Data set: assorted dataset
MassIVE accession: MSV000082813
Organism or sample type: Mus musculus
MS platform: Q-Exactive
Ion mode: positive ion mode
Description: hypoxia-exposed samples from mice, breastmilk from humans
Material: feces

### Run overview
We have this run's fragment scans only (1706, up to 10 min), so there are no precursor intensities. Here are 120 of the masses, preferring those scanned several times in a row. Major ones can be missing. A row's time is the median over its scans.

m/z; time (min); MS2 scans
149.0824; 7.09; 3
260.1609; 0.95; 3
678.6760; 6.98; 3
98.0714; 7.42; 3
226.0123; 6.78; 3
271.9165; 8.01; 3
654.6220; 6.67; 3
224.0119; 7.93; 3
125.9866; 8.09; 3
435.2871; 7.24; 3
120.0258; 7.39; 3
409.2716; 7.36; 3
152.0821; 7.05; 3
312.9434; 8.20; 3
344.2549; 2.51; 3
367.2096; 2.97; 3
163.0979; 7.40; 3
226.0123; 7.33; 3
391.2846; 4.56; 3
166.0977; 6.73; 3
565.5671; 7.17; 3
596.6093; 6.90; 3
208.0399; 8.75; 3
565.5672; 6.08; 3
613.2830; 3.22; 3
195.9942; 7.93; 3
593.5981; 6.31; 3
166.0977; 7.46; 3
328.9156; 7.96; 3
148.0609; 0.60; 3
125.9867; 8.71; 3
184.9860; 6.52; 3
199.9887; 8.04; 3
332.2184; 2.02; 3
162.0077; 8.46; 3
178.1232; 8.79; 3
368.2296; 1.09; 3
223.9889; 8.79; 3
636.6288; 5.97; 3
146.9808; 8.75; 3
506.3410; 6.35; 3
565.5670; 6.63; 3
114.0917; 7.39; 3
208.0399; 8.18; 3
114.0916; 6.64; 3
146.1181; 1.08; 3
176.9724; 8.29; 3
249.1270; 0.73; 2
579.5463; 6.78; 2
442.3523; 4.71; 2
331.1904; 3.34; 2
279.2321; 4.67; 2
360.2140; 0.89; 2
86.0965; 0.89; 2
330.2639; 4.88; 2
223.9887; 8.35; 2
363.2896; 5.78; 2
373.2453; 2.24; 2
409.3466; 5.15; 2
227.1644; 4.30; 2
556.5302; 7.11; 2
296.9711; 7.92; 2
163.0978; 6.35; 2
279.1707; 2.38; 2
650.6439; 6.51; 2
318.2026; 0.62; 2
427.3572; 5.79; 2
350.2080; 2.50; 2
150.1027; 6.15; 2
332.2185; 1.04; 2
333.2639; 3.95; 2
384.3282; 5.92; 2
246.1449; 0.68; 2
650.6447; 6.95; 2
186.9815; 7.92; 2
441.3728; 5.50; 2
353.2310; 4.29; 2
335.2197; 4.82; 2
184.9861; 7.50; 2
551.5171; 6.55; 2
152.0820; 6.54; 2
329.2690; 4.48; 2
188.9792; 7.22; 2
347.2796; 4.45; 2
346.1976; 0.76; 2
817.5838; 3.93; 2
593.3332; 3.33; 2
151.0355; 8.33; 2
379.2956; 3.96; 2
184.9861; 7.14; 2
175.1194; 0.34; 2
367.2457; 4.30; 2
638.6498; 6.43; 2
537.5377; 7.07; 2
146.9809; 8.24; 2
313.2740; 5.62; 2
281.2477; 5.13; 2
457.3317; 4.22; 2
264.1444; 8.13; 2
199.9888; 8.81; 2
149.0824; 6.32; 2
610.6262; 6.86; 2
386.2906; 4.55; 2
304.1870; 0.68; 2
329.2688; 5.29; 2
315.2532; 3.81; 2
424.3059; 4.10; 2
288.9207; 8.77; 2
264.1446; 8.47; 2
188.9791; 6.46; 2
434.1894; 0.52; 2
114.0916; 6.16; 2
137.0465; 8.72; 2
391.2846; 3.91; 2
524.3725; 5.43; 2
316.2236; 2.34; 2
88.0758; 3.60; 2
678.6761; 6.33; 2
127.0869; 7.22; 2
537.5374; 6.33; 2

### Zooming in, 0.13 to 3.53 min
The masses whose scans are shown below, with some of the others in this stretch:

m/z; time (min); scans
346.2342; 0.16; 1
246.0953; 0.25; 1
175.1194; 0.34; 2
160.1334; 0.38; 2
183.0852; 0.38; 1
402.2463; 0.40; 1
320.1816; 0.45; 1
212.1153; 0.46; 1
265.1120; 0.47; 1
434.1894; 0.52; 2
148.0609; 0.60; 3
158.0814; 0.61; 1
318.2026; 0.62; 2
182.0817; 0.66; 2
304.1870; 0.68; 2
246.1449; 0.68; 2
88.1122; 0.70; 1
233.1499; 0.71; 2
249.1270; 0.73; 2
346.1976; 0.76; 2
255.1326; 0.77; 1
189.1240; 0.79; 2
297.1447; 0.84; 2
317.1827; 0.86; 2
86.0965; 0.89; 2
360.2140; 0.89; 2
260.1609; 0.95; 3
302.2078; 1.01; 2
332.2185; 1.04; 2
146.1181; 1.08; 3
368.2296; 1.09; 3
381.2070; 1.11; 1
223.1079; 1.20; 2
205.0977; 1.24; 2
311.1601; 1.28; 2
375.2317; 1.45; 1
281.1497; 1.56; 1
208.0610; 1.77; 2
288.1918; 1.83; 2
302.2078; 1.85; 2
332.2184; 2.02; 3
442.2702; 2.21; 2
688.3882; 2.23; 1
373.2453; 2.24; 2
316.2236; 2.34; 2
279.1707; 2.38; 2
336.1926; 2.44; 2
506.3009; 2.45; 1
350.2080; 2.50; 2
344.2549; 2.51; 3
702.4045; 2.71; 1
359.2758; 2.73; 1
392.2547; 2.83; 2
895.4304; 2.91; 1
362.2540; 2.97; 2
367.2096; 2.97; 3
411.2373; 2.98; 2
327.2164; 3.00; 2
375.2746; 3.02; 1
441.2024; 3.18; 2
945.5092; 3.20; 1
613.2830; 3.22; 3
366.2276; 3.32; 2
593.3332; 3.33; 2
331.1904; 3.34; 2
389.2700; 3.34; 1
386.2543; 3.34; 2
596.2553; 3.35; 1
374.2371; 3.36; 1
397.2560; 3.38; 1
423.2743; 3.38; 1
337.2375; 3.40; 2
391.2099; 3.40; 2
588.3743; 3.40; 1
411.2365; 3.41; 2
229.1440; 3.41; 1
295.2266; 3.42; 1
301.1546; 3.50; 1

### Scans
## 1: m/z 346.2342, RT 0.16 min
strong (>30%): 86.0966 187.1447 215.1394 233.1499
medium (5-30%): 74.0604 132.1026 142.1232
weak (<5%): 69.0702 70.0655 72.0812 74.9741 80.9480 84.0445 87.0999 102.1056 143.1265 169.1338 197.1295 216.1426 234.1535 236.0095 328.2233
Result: Likely formula C16H31N3O5 ([M+H]+, ion C16H32N3O5+). Confidence 0.97.
Fragment ions:
- 70.0655 C4H8N+
- 74.0604 C3H8NO+
- 86.0966 C5H12N+
- 132.1026 C6H14NO2+
- 142.1232 C8H16NO+
- 169.1338 C9H17N2O+
- 187.1447 C9H19N2O2+
- 215.1394 C10H19N2O3+
- 233.1499 C10H21N2O4+
Candidates for C16H31N3O5 [M+H]+, with the chance of each:
- Thr-Ile-Ile, CCC(C)C(NC(=O)C(NC(=O)C(N)C(C)O)C(C)CC)C(=O)O (0.13)
- Thr-Ile-Leu, CCC(C)C(NC(=O)C(N)C(C)O)C(=O)NC(CC(C)C)C(=O)O (0.07)
- Thr-Leu-Ile, CCC(C)C(NC(=O)C(CC(C)C)NC(=O)C(N)C(C)O)C(=O)O (0.05)
- not listed (0.75)

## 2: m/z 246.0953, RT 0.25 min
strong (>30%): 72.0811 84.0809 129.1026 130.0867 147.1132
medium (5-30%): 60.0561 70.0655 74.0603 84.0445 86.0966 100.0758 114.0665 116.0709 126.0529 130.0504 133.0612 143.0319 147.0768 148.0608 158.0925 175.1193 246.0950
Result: By mass alone: 148.0608 C5H10NO4+, 130.0867 C6H12NO2+, 116.0709 C5H10NO2+, 114.0665 C4H8N3O+, 100.0758 C5H10NO+, 86.0966 C5H12N+, 84.0809 C5H10N+, 84.0445 C4H6NO+, 74.0603 C3H8NO+, 72.0811 C4H10N+, 70.0655 C4H8N+. Often a marker: 86.0966 (leucine or isoleucine immonium), 84.0809 (lysine or pipecolate immonium), 70.0655 (proline immonium); isomers are possible. No formula scored well. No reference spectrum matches.

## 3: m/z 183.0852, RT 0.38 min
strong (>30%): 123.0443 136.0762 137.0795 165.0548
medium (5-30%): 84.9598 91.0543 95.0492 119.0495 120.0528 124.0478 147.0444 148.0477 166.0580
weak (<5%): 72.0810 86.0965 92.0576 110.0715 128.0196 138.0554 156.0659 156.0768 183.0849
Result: [M+H]+ of C9H11NO3, probably Tyrosine, NC(Cc1ccc(O)cc1)C(=O)O. Confidence 0.84. Likely class: Carboxylic acids and derivatives. The selected precursor is its M+1 isotope peak.

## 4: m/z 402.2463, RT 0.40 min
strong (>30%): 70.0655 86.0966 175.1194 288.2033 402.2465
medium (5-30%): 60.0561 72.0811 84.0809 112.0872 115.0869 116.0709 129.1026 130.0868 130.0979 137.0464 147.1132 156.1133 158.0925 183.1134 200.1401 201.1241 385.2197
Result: Likely formula C16H31N7O5 ([M+H]+, ion C16H32N7O5+). Confidence 0.99. Likely class: Polypeptides.
Fragment ions:
- 70.0655 C4H8N+
- 72.0811 C4H10N+
- 84.0809 C5H10N+
- 86.0966 C5H12N+
- 112.0872 C5H10N3+
- 115.0869 C5H11N2O+
- 116.0709 C5H10NO2+
- 129.1026 C6H13N2O+
- 130.0868 C6H12NO2+
- 130.0979 C5H12N3O+
- 137.0464 C5H5N4O+
- 147.1132 C6H15N2O2+
- 156.1133 C7H14N3O+
- 158.0925 C6H12N3O2+
- 175.1194 C6H15N4O2+
- 183.1134 C9H15N2O2+
- 200.1401 C9H18N3O2+
- 201.1241 C9H17N2O3+
- 288.2033 C12H26N5O3+
- 385.2197 C16H29N6O5+
- 402.2465 precursor
Candidates for C16H31N7O5 [M+H]+, with the chance of each:
- Asn-Leu-Arg, CC(C)CC(NC(=O)C(N)CC(N)=O)C(=O)NC(CCCN=C(N)N)C(=O)O (0.10)
- asparagylisoleucylarginine, CCC(C)C(NC(=O)C(N)CC(N)=O)C(=O)NC(CCCN=C(N)N)C(=O)O (0.07)
- not listed (0.83)

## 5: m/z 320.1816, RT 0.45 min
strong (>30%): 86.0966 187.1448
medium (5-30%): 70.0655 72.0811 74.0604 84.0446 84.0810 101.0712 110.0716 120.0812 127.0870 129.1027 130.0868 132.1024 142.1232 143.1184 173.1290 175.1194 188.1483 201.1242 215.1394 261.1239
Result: Likely formula C13H25N3O6 ([M+H]+, ion C13H26N3O6+). Confidence 0.95. Likely class: Polypeptides.
Fragment ions:
- 70.0655 C4H8N+
- 72.0811 C4H10N+
- 74.0604 C3H8NO+
- 84.0446 C4H6NO+
- 84.0810 C5H10N+
- 86.0966 C5H12N+
- 101.0712 C4H9N2O+
- 110.0716 C5H8N3+
- 120.0812 C8H10N+
- 127.0870 C6H11N2O+
- 129.1027 C6H13N2O+
- 130.0868 C6H12NO2+
- 132.1024 C6H14NO2+
- 142.1232 C8H16NO+
- 143.1184 C7H15N2O+
- 173.1290 C8H17N2O2+
- 187.1448 C9H19N2O2+
- 201.1242 C9H17N2O3+
- 215.1394 C10H19N2O3+
Candidates for C13H25N3O6 [M+H]+, with the chance of each:
- Thr-Leu-Ser, CC(C)CC(NC(=O)C(N)C(C)O)C(=O)NC(CO)C(=O)O (0.06)
- Thr-Ile-Ser, CCC(C)C(NC(=O)C(N)C(C)O)C(=O)NC(CO)C(=O)O (0.04)
- not listed (0.90)

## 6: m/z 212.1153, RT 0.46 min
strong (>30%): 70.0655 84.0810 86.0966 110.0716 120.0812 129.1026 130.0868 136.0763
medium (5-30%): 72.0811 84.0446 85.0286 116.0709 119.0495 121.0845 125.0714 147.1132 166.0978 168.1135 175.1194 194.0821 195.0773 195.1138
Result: By mass alone: 168.1135 C8H14N3O+, 166.0978 C8H12N3O+, 147.1132 C6H15N2O2+, 136.0763 C8H10NO+, 129.1026 C6H13N2O+, 125.0714 C6H9N2O+, 120.0812 C8H10N+, 110.0716 C5H8N3+, 86.0966 C5H12N+, 84.0810 C5H10N+, 72.0811 C4H10N+, 70.0655 C4H8N+. Often a marker: 136.0763 (tyrosine immonium), 120.0812 (phenylalanine immonium), 110.0716 (histidine immonium); isomers are possible. No formula scored well. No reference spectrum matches.

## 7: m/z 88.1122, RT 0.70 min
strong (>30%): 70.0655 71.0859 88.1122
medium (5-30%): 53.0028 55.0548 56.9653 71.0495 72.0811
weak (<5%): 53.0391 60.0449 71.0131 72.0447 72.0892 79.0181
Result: Best ion formula, uncertain: C5H14N+. May be an in-source fragment.

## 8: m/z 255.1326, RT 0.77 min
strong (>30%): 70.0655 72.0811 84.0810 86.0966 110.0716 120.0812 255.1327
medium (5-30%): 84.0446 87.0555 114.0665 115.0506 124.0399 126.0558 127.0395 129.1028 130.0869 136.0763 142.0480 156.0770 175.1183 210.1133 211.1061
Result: Best ion formula, uncertain: C10H20N2NaO4+. This scan alone may not settle the call. Confidence 0.63.
Fragment ions:
- 70.0655 C4H8N+
- 72.0811 C4H10N+
- 84.0446 C4H6NO+
- 84.0810 C5H10N+
- 86.0966 C5H12N+
- 87.0555 C3H7N2O+
- 115.0506 C4H7N2O2+
- 120.0812 C8H10N+
- 124.0399 C6H6NO2+
- 126.0558 C6H8NO2+
- 127.0395 C6H7O3+
- 129.1028 C6H13N2O+
- 130.0869 C6H12NO2+
- 136.0763 C8H10NO+
- 142.0480 C4H9NNaO3+
- 211.1061 C8H16N2NaO3+
- 255.1327 precursor

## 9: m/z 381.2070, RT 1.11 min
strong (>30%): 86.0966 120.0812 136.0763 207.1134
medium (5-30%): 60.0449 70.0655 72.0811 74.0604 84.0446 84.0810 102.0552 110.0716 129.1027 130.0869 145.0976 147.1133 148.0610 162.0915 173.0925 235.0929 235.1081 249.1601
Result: By mass alone: 173.0925 C7H13N2O3+, 148.0610 C5H10NO4+, 147.1133 C6H15N2O2+, 145.0976 C6H13N2O2+, 136.0763 C8H10NO+, 130.0869 C6H12NO2+, 129.1027 C6H13N2O+, 120.0812 C8H10N+, 110.0716 C5H8N3+, 102.0552 C4H8NO2+, 86.0966 C5H12N+, 84.0810 C5H10N+, 84.0446 C4H6NO+, 74.0604 C3H8NO+, 72.0811 C4H10N+, 70.0655 C4H8N+, 60.0449 C2H6NO+. Often a marker: 136.0763 (tyrosine immonium), 120.0812 (phenylalanine immonium), 86.0966 (leucine or isoleucine immonium); isomers are possible. No formula scored well. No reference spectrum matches.

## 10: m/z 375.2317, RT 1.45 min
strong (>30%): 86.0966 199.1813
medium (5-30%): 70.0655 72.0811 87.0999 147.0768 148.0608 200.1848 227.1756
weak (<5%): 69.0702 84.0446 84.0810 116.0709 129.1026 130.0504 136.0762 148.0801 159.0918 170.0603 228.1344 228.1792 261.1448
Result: Best ion formula, uncertain: C17H32N3O6+. The selected precursor is its M+1 isotope peak. Confidence 0.55.

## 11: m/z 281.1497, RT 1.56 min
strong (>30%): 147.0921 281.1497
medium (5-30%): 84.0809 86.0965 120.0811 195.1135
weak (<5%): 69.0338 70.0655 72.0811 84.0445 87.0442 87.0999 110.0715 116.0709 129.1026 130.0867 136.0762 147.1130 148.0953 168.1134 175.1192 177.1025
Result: Best ion formula, uncertain: C14H21N2O4+. Confidence 0.82.
Fragment ions:
- 70.0655 C4H8N+
- 72.0811 C4H10N+
- 84.0809 C5H10N+
- 86.0965 C5H12N+
- 87.0442 C4H7O2+
- 120.0811 C8H10N+
- 129.1026 C6H13N2O+
- 130.0867 C6H12NO2+
- 147.0921 C9H11N2+
- 147.1130 C6H15N2O2+
- 195.1135 C10H15N2O2+
- 281.1497 precursor

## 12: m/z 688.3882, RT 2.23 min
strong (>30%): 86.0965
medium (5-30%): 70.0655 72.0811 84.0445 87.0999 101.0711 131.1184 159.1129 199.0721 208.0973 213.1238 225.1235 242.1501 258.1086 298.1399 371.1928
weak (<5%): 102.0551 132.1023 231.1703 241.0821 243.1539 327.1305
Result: Likely formula C30H53N7O11 ([M+H]+, ion C30H54N7O11+). Confidence 0.76.
Fragment ions:
- 70.0655 C4H8N+
- 72.0811 C4H10N+
- 84.0445 C4H6NO+
- 86.0965 C5H12N+
- 101.0711 C4H9N2O+
- 131.1184 C6H15N2O+
- 159.1129 C7H15N2O2+
- 199.0721 C8H11N2O4+
- 208.0973 C11H14NO3+
- 213.1238 C10H17N2O3+
- 225.1235 C11H17N2O3+
- 242.1501 C11H20N3O3+
- 258.1086 C10H16N3O5+
- 298.1399 C13H20N3O5+

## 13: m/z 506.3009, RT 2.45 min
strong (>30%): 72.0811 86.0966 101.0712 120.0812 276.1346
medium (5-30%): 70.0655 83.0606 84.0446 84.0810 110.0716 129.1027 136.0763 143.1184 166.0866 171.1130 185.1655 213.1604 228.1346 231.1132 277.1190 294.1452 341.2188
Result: By mass alone: 171.1130 C8H15N2O2+, 143.1184 C7H15N2O+, 136.0763 C8H10NO+, 129.1027 C6H13N2O+, 120.0812 C8H10N+, 110.0716 C5H8N3+, 101.0712 C4H9N2O+, 86.0966 C5H12N+, 84.0810 C5H10N+, 84.0446 C4H6NO+, 83.0606 C4H7N2+, 72.0811 C4H10N+, 70.0655 C4H8N+. Often a marker: 120.0812 (phenylalanine immonium), 86.0966 (leucine or isoleucine immonium), 84.0446 (glutamate or glutamine fragment); isomers are possible. No formula scored well. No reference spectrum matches.

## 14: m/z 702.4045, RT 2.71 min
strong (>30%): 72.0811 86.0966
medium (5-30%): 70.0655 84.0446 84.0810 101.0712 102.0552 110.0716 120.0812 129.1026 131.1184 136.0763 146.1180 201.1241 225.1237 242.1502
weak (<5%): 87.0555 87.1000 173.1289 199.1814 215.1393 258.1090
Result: By mass alone: 146.1180 C7H16NO2+, 136.0763 C8H10NO+, 131.1184 C6H15N2O+, 129.1026 C6H13N2O+, 120.0812 C8H10N+, 110.0716 C5H8N3+, 102.0552 C4H8NO2+, 101.0712 C4H9N2O+, 86.0966 C5H12N+, 84.0810 C5H10N+, 84.0446 C4H6NO+, 72.0811 C4H10N+, 70.0655 C4H8N+. Often a marker: 86.0966 (leucine or isoleucine immonium), 70.0655 (proline immonium); isomers are possible. Formula candidates: C31H56N7O11+ 0.10. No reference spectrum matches.

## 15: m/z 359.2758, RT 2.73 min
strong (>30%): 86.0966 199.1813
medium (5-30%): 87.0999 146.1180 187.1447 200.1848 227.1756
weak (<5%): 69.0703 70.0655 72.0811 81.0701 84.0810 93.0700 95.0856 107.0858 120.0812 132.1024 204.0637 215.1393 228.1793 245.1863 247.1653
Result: By mass alone: 146.1180 C7H16NO2+, 86.0966 C5H12N+. Often a marker: 86.0966 (leucine or isoleucine immonium); isomers are possible. No formula scored well. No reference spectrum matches.

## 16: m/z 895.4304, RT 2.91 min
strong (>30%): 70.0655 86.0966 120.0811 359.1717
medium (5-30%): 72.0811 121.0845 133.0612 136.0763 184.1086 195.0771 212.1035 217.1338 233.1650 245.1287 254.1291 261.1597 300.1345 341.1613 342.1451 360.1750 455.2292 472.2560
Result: Likely formula C42H58N10O12 ([M+H]+, ion C42H59N10O12+). Confidence 0.80.
Fragment ions:
- 70.0655 C4H8N+
- 72.0811 C4H10N+
- 86.0966 C5H12N+
- 120.0811 C8H10N+
- 133.0612 C4H9N2O3+
- 136.0763 C8H10NO+
- 184.1086 C8H14N3O2+
- 195.0771 C9H11N2O3+
- 212.1035 C9H14N3O3+
- 217.1338 C13H17N2O+
- 233.1650 C14H21N2O+
- 245.1287 C14H17N2O2+
- 254.1291 C15H16N3O+
- 261.1597 C15H21N2O2+
- 300.1345 C16H18N3O3+
- 342.1451 C18H20N3O4+

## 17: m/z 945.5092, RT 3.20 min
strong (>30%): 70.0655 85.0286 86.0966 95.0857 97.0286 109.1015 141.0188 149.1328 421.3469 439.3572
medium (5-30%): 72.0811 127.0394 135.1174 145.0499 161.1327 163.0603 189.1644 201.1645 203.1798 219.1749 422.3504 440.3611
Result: By mass alone: 163.0603 C6H11O5+, 161.1327 C12H17+, 149.1328 C11H17+, 145.0499 C6H9O4+, 141.0188 C6H5O4+, 135.1174 C10H15+, 127.0394 C6H7O3+, 109.1015 C8H13+, 97.0286 C5H5O2+, 95.0857 C7H11+, 86.0966 C5H12N+, 85.0286 C4H5O2+, 72.0811 C4H10N+, 70.0655 C4H8N+. Often a marker: 163.0603 (hexose oxonium), 86.0966 (leucine or isoleucine immonium), 70.0655 (proline immonium); isomers are possible. No formula scored well. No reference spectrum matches.

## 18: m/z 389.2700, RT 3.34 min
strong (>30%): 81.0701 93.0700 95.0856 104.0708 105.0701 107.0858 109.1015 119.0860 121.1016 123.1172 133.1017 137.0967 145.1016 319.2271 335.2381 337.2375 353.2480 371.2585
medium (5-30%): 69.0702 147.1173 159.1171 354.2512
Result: Mass differences fit 3 H2O to 335.2381. By mass alone: 159.1171 C12H15+, 147.1173 C11H15+, 145.1016 C11H13+, 137.0967 C9H13O+, 133.1017 C10H13+, 123.1172 C9H15+, 119.0860 C9H11+, 109.1015 C8H13+, 107.0858 C8H11+, 105.0701 C8H9+, 104.0708 C4H10NO2+, 95.0856 C7H11+, 93.0700 C7H9+, 81.0701 C6H9+, 69.0702 C5H9+. No formula scored well. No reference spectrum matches.

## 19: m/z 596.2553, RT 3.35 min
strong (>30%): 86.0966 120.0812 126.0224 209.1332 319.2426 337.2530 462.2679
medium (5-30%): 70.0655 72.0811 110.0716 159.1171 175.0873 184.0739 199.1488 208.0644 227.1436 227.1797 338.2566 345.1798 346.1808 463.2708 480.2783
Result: Tentatively 3-Sulfocholyltaurine, CC(CCC(=O)NCCS(=O)(=O)O)C1CCC2C3C(O)CC4CC(OS(=O)(=O)O)CCC4(C)C3CC(O)C12C or a related isomer (C26H45NO10S2, [M+H]+). Confidence 0.51.
Fragment ions:
- 70.0655 C4H8N+
- 72.0811 C4H10N+
- 86.0966 C5H12N+
- 120.0812 C8H10N+
- 126.0224 C2H8NO3S+
- 159.1171 C12H15+
- 199.1488 C15H19+
- 208.0644 C7H14NO4S+
- 209.1332 C16H17+
- 227.1436 C16H19O+
- 227.1797 C17H23+
- 319.2426 C24H31+
- 337.2530 C24H33O+

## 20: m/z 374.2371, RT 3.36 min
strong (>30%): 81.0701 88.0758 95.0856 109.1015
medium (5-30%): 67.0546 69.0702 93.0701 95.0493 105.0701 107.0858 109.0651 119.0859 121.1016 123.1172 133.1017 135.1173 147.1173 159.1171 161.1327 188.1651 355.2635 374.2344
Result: By mass alone: 161.1327 C12H17+, 159.1171 C12H15+, 147.1173 C11H15+, 135.1173 C10H15+, 133.1017 C10H13+, 123.1172 C9H15+, 119.0859 C9H11+, 109.1015 C8H13+, 109.0651 C7H9O+, 107.0858 C8H11+, 105.0701 C8H9+, 95.0856 C7H11+, 95.0493 C6H7O+, 93.0701 C7H9+, 88.0758 C4H10NO+, 81.0701 C6H9+, 69.0702 C5H9+, 67.0546 C5H7+. Formula candidates: C19H36NO4S+ 0.48. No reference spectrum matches.

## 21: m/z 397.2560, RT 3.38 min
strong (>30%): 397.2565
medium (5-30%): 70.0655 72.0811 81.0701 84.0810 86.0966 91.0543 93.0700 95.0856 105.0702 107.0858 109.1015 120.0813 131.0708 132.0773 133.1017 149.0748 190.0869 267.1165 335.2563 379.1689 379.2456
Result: Mass differences fit H2O to 379.2456. By mass alone: 133.1017 C10H13+, 131.0708 C6H11O3+, 120.0813 C8H10N+, 109.1015 C8H13+, 107.0858 C8H11+, 105.0702 C8H9+, 95.0856 C7H11+, 93.0700 C7H9+, 91.0543 C7H7+, 86.0966 C5H12N+, 84.0810 C5H10N+, 81.0701 C6H9+, 72.0811 C4H10N+, 70.0655 C4H8N+. Often a marker: 120.0813 (phenylalanine immonium), 91.0543 (benzyl or tropylium), 86.0966 (leucine or isoleucine immonium); isomers are possible. No formula scored well. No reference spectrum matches.

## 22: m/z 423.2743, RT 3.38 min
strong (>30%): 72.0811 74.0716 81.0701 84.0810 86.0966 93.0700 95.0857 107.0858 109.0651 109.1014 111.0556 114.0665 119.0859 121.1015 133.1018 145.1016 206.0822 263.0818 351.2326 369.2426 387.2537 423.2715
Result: Mass differences fit 2 H2O to 387.2537, 3 H2O to 369.2426. By mass alone: 145.1016 C11H13+, 133.1018 C10H13+, 119.0859 C9H11+, 114.0665 C4H8N3O+, 111.0556 C5H7N2O+, 109.1014 C8H13+, 109.0651 C7H9O+, 107.0858 C8H11+, 95.0857 C7H11+, 93.0700 C7H9+, 86.0966 C5H12N+, 84.0810 C5H10N+, 81.0701 C6H9+, 74.0716 C2H8N3+, 72.0811 C4H10N+. Often a marker: 86.0966 (leucine or isoleucine immonium), 84.0810 (lysine or pipecolate immonium); isomers are possible. No formula scored well. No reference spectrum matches.

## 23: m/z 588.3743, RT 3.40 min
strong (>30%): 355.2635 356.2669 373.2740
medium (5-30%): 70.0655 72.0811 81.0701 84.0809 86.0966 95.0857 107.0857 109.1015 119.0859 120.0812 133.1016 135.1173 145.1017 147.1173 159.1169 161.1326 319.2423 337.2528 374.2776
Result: Composition C30H54NO10+; not identified further. Much of the strong signal is not assigned to this ion.

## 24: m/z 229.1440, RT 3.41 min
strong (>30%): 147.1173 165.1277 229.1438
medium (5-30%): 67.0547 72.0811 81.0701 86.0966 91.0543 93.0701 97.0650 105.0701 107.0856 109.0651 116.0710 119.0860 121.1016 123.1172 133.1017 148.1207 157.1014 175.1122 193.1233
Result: Mass differences fit 2 H2O to 193.1233, 3 H2O to 175.1122, CH2O2 + H2O to 165.1277. By mass alone: 165.1277 C11H17O+, 123.1172 C9H15+, 109.0651 C7H9O+, 107.0856 C8H11+, 97.0650 C6H9O+, 93.0701 C7H9+, 86.0966 C5H12N+, 81.0701 C6H9+, 72.0811 C4H10N+, 67.0547 C5H7+. No formula scored well. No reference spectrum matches.

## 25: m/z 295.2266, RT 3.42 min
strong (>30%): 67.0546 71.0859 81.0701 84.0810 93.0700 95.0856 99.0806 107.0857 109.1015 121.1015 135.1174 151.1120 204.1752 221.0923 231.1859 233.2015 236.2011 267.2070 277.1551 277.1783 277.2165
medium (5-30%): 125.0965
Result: Mass differences fit H2O to 277.2165. By mass alone: 151.1120 C10H15O+, 135.1174 C10H15+, 125.0965 C8H13O+, 109.1015 C8H13+, 107.0857 C8H11+, 99.0806 C6H11O+, 95.0856 C7H11+, 93.0700 C7H9+, 84.0810 C5H10N+, 81.0701 C6H9+, 71.0859 C5H11+, 67.0546 C5H7+. Often a marker: 84.0810 (lysine or pipecolate immonium); isomers are possible. No formula scored well. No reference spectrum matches.

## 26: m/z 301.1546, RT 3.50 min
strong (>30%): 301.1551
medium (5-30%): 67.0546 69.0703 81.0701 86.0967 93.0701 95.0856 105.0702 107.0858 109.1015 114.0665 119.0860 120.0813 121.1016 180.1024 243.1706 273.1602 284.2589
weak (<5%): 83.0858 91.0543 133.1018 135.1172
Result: Composition C17H21N2O3+; not identified further. This scan alone may not settle the call. Confidence 0.96.
Fragment ions:
- 67.0546 C5H7+
- 69.0703 C5H9+
- 81.0701 C6H9+
- 83.0858 C6H11+
- 86.0967 C5H12N+
- 91.0543 C7H7+
- 93.0701 C7H9+
- 95.0856 C7H11+
- 105.0702 C8H9+
- 107.0858 C8H11+
- 109.1015 C8H13+
- 119.0860 C9H11+
- 120.0813 C8H10N+
- 133.1018 C10H13+
- 135.1172 C10H15+
- 180.1024 C10H14NO2+
- 273.1602 C16H21N2O2+
- 301.1551 precursor

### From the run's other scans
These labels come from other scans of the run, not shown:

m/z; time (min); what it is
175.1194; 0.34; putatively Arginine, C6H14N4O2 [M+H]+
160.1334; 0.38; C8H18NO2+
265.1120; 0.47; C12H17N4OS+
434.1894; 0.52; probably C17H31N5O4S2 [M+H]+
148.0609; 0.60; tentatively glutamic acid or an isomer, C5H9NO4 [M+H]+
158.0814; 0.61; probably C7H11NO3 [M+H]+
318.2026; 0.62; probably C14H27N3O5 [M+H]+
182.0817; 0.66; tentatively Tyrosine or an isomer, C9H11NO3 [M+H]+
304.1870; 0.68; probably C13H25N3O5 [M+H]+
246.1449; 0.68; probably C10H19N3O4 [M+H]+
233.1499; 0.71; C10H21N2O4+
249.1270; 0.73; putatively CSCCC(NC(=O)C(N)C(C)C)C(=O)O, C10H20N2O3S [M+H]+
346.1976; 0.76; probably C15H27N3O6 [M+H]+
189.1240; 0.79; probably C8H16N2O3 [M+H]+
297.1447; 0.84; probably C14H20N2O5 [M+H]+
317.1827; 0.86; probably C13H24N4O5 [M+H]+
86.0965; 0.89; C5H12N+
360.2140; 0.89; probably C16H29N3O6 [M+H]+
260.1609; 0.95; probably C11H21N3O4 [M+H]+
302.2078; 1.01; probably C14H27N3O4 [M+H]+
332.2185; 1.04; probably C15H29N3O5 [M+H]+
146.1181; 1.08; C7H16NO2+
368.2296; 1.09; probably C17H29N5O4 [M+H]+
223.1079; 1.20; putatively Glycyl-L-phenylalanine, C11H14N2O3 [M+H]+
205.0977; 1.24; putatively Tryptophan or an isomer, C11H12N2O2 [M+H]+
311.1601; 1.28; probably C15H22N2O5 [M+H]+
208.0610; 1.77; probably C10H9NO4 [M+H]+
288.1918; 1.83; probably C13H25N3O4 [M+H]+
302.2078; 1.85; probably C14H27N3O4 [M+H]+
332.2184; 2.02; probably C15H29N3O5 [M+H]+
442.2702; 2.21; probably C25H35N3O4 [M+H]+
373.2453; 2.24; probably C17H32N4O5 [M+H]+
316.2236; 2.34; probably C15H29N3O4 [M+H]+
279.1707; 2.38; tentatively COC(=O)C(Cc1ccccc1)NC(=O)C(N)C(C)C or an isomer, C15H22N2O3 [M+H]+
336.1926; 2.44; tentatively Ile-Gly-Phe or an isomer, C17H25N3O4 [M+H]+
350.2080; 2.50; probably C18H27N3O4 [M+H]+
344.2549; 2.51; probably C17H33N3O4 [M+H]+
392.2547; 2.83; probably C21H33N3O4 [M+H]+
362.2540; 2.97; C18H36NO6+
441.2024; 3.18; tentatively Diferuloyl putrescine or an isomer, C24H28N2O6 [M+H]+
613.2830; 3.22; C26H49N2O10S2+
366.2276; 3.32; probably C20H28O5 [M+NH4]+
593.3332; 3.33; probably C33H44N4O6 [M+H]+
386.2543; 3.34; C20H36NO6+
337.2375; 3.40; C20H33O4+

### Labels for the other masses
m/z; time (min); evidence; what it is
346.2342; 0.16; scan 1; probably C16H31N3O5 [M+H]+
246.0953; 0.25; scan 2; not assigned
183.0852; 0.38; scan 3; perhaps an isotope peak of C9H12NO3+
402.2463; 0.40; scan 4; probably C16H31N7O5 [M+H]+
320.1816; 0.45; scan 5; probably C13H25N3O6 [M+H]+
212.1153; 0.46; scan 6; not assigned
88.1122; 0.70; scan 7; tentatively C5H14N+
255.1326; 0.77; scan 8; tentatively C10H20N2NaO4+
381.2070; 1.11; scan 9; not assigned
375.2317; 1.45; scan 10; perhaps an isotope peak of C17H32N3O6+
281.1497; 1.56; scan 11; tentatively C14H21N2O4+
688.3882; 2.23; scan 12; probably C30H53N7O11 [M+H]+
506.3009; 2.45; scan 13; not assigned
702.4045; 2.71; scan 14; not assigned
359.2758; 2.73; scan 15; not assigned
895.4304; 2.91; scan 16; probably C42H58N10O12 [M+H]+
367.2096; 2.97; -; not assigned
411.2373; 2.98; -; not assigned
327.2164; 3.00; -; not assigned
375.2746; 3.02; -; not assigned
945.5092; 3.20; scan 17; not assigned
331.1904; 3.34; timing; probably [M+H-H2O]+ of the molecule that gives 366.2276 (C20H28O5)
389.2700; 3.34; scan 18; not assigned
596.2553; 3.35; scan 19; tentatively 3-Sulfocholyltaurine or an isomer, C26H45NO10S2 [M+H]+
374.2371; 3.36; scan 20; not assigned
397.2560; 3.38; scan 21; not assigned
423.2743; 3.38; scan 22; not assigned
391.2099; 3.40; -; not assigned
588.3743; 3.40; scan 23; probably C30H54NO10+ (the spectrum may be mixed)
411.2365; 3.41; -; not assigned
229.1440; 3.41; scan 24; not assigned
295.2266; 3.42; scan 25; not assigned
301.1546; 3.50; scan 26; probably C17H21N2O3+

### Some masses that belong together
- At 3.32 min, 2 masses probably come from one molecule, C20H28O5: 366.2276 [M+NH4]+ and 331.1904 [M+H-H2O]+.